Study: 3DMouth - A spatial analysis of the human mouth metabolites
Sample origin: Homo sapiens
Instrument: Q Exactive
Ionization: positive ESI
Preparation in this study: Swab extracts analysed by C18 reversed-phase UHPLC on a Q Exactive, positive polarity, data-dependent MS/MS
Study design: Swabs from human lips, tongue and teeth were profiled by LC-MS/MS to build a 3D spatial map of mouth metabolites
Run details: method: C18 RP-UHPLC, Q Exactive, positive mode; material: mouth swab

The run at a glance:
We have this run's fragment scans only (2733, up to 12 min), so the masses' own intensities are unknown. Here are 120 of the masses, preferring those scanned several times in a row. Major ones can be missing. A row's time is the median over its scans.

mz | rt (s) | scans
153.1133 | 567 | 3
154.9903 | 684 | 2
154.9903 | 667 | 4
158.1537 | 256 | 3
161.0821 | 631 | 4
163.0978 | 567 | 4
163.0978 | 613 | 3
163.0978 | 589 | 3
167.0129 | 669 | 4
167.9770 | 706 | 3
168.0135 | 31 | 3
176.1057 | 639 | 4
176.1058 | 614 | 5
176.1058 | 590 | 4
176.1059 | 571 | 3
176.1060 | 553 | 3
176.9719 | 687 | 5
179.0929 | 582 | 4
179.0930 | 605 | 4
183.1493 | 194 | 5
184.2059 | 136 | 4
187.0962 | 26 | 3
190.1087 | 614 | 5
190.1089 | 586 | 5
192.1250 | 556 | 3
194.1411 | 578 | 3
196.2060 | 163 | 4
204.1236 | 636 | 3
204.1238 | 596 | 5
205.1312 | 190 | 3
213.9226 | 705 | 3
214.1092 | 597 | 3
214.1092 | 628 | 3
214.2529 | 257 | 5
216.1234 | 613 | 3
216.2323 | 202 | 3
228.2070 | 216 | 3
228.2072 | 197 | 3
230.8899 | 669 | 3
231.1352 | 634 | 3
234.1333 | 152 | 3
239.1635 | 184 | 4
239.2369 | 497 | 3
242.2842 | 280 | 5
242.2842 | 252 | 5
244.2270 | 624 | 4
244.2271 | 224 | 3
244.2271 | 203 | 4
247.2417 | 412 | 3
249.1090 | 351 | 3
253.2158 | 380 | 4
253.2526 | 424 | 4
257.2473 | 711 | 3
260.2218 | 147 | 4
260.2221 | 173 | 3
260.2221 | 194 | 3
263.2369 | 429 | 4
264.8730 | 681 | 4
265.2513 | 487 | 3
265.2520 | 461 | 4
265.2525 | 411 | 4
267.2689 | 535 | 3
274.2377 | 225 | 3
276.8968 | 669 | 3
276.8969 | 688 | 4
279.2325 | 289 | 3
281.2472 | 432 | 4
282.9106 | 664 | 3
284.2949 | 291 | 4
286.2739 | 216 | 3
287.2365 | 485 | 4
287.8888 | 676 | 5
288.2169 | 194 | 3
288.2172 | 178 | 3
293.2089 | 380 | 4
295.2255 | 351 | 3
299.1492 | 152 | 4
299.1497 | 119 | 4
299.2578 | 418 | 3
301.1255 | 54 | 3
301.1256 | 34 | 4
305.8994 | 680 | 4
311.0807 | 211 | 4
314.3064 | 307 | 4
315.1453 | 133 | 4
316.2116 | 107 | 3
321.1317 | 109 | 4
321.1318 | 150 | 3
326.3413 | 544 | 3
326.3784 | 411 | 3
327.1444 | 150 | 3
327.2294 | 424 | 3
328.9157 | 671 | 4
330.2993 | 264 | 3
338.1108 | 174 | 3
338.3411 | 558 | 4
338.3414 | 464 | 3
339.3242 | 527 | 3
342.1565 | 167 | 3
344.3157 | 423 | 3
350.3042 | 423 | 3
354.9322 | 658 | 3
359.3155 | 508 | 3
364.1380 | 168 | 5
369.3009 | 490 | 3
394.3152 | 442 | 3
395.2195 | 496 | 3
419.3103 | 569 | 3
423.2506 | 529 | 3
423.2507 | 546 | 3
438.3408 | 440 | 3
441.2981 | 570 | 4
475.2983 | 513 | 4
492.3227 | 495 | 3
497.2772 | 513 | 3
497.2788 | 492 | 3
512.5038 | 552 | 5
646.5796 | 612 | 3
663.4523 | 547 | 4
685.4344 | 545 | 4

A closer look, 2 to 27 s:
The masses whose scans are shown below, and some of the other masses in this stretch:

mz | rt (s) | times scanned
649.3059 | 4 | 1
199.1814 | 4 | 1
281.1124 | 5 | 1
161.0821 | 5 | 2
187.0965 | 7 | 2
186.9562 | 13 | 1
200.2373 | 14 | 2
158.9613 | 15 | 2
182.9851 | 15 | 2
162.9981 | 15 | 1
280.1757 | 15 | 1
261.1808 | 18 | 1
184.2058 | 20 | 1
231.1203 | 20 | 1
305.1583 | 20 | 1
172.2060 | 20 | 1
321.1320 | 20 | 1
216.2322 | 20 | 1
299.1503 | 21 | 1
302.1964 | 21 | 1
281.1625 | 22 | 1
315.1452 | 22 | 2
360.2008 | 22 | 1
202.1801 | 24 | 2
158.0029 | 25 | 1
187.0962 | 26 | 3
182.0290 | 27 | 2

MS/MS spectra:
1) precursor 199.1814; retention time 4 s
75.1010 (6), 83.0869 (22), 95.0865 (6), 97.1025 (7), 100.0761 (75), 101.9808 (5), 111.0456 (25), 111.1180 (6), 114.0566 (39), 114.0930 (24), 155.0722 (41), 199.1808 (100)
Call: Best ion formula, uncertain: C11H23N2O+. A better scan would help confirm this.
Annotated peaks: 83.0869 C6H11+ | 95.0865 C7H11+ | 97.1025 C7H13+ | 100.0761 C5H10NO+ (C6H13N lost) | 111.1180 C8H15+ (C3H8N2O lost) | 114.0930 C6H12NO+ (C5H11N lost) | 199.1808 C11H23N2O+ (precursor)

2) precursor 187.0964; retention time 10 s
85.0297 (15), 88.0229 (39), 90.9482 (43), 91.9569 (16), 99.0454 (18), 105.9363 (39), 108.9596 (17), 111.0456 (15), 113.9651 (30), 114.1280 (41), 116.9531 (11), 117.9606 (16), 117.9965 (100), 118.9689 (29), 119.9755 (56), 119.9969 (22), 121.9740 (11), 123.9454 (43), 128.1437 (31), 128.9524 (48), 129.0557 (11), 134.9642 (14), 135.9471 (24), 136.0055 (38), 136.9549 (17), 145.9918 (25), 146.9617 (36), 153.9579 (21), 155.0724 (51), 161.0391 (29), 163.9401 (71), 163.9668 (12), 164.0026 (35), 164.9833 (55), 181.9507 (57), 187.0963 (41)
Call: Likely inorganic or metal-containing ion. A better scan would help confirm this.

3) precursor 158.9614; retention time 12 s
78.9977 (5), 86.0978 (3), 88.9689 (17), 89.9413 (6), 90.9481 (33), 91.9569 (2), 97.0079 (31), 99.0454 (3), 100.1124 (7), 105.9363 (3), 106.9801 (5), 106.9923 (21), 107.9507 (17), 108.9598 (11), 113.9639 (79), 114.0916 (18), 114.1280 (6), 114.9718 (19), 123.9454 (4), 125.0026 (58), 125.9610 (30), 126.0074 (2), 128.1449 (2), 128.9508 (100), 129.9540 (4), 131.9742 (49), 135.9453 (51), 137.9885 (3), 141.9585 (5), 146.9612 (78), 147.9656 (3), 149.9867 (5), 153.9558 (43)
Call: Likely salt cluster ion.

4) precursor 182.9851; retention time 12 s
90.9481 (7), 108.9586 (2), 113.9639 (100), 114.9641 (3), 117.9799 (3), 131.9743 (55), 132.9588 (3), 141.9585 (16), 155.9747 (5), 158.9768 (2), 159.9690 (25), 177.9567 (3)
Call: Likely inorganic or metal-containing ion.

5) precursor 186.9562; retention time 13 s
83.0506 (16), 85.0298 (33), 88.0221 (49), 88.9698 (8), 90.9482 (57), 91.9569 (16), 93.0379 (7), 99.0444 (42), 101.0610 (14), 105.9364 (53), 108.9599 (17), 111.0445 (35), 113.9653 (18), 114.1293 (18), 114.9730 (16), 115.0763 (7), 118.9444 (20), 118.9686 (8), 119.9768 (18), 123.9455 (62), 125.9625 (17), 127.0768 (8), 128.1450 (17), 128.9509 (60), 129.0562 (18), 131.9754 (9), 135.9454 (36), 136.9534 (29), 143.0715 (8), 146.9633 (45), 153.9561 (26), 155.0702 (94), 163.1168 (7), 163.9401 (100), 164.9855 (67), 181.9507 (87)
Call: Likely inorganic or metal-containing ion. A better scan would help confirm this.

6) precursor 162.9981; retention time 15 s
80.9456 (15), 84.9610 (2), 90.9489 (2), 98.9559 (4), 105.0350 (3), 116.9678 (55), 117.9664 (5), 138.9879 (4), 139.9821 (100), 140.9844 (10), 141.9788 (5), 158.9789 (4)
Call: Likely inorganic or metal-containing ion.

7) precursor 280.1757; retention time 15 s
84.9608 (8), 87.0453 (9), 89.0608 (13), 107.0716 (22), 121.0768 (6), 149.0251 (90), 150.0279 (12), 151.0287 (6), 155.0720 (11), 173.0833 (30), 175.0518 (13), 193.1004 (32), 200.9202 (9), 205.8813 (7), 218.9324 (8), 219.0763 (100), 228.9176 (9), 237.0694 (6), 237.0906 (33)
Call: Best ion formula, uncertain: C12H26NO6+. Some main peaks are unassigned, so the spectrum may be mixed.

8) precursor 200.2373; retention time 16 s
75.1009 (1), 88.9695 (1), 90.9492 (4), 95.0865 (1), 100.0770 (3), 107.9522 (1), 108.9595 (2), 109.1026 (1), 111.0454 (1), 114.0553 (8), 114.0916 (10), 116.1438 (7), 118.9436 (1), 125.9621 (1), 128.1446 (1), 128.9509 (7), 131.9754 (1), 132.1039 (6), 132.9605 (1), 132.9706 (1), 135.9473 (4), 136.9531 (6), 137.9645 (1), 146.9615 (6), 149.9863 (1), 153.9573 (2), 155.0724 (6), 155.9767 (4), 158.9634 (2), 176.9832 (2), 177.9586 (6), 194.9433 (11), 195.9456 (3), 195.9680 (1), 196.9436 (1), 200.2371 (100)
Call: Best ion formula, uncertain: C13H30N+. A better scan would help confirm this.

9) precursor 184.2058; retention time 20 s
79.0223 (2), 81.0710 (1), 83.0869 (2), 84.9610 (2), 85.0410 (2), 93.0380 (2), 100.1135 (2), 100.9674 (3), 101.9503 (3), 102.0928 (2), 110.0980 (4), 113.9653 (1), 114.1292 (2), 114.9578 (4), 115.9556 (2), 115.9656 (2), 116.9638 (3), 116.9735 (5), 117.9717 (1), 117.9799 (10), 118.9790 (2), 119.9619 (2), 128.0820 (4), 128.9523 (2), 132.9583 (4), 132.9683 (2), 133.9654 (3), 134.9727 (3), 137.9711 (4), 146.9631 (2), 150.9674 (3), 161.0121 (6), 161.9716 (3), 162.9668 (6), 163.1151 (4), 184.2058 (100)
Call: Best ion formula, uncertain: C12H26N+. A better scan would help confirm this.

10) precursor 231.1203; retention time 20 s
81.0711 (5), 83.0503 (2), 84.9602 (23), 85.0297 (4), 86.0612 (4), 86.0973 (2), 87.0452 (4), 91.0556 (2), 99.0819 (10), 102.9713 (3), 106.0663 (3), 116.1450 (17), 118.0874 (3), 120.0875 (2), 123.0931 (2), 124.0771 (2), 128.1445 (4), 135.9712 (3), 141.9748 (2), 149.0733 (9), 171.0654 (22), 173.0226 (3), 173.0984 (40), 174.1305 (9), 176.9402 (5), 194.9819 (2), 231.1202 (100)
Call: Best ion formula, uncertain: C9H20NaO5+. A better scan would help confirm this.

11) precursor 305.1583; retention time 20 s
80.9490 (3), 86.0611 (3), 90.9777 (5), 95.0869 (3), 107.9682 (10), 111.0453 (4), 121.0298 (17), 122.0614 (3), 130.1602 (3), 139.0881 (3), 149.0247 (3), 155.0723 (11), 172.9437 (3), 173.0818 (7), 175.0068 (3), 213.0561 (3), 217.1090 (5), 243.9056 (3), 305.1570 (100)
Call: By mass alone: 139.0881 C7H11N2O+, 130.1602 C8H20N+, 122.0614 C7H8NO+, 95.0869 C7H11+, 86.0611 C4H8NO+.

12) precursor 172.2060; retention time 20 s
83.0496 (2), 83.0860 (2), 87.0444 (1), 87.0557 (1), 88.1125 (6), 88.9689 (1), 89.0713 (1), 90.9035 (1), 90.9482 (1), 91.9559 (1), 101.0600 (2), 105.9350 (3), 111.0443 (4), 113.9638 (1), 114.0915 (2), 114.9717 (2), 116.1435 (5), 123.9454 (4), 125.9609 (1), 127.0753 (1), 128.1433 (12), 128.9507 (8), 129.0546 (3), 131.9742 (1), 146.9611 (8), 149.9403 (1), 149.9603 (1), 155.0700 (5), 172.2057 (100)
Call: Best ion formula, uncertain: C11H26N+.

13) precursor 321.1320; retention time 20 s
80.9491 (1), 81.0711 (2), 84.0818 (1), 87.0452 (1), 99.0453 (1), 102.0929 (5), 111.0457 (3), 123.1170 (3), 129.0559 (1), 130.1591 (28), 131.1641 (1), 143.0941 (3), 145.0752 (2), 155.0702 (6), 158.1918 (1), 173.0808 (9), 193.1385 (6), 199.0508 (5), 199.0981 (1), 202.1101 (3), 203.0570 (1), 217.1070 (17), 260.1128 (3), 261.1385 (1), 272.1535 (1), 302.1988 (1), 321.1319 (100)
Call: By mass alone: 130.1591 C8H20N+, 111.0457 C6H7O2+, 102.0929 C5H12NO+, 81.0711 C6H9+.

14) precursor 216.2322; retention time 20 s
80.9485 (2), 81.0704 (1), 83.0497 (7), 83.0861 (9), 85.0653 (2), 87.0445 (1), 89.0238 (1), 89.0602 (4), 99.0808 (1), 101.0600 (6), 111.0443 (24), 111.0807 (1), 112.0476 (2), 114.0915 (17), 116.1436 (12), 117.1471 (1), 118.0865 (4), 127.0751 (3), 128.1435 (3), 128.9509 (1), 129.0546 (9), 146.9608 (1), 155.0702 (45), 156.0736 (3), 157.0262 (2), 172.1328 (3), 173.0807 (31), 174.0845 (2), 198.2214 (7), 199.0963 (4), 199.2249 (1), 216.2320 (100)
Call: Mass differences fit H2O to 198.2214. By mass alone: 128.1435 C8H18N+, 116.1436 C7H18N+.

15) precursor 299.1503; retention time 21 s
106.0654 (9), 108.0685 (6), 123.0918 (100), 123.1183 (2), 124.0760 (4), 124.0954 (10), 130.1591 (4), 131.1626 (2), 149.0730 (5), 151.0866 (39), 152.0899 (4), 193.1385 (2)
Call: By mass alone: 106.0654 C7H8N+. Candidate ion formulas, none certain: C16H19N4O2+, score 0.33.

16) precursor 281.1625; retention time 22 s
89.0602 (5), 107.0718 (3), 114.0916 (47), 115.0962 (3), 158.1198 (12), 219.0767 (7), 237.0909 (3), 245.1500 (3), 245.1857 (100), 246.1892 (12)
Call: Mass differences fit HCl to 245.1857. By mass alone: 89.0602 C4H9O2+.

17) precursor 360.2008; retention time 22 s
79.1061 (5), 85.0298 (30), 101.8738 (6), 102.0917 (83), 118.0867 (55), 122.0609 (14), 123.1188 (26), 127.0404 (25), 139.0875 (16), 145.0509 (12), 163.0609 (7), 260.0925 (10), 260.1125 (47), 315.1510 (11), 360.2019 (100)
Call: Best ion formula, uncertain: C17H30NO7+.
Annotated peaks: 85.0298 C4H5O2+ | 102.0917 C5H12NO+ | 118.0867 C5H12NO2+ | 122.0609 C7H8NO+ | 127.0404 C6H7O3+ | 145.0509 C6H9O4+ | 163.0609 C6H11O5+ | 260.1125 C11H18NO6+ | 360.2019 C17H30NO7+ (precursor)

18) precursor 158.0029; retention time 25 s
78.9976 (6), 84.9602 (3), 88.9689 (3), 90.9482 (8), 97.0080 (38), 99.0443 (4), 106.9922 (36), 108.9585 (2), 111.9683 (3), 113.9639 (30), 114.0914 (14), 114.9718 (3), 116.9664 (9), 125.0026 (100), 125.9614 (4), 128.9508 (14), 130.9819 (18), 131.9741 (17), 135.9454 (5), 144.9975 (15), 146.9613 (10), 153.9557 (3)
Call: Likely inorganic or metal-containing ion.

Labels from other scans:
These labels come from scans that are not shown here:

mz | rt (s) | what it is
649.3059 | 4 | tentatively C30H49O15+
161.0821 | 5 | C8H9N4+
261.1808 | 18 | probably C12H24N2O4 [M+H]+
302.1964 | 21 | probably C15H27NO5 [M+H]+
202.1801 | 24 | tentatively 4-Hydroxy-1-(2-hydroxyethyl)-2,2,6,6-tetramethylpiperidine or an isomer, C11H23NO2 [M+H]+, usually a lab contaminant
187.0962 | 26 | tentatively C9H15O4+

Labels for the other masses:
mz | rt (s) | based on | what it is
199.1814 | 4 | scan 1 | tentatively C11H23N2O+
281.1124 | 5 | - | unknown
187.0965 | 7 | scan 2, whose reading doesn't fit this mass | unknown
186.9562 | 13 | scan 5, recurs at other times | probably an inorganic or metal-containing ion (perhaps background, or a peak's tail)
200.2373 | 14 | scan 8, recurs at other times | tentatively C13H30N+ (perhaps background, or a peak's tail)
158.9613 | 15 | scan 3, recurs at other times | probably a salt cluster ion (perhaps background, or a peak's tail)
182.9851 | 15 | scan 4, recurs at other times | probably an inorganic or metal-containing ion (perhaps background, or a peak's tail)
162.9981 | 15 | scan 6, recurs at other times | probably an inorganic or metal-containing ion (perhaps background, or a peak's tail)
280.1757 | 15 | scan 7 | tentatively C12H26NO6+ (the spectrum may be mixed)
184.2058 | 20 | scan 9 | tentatively C12H26N+
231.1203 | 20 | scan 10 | tentatively C9H20NaO5+
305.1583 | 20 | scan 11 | unknown
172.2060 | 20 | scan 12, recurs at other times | tentatively C11H26N+ (perhaps background, or a peak's tail)
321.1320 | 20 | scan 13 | unknown
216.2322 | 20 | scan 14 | unknown
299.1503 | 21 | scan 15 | unknown
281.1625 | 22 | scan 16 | unknown
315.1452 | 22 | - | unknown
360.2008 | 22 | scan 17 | tentatively C17H30NO7+
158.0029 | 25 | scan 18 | probably an inorganic or metal-containing ion
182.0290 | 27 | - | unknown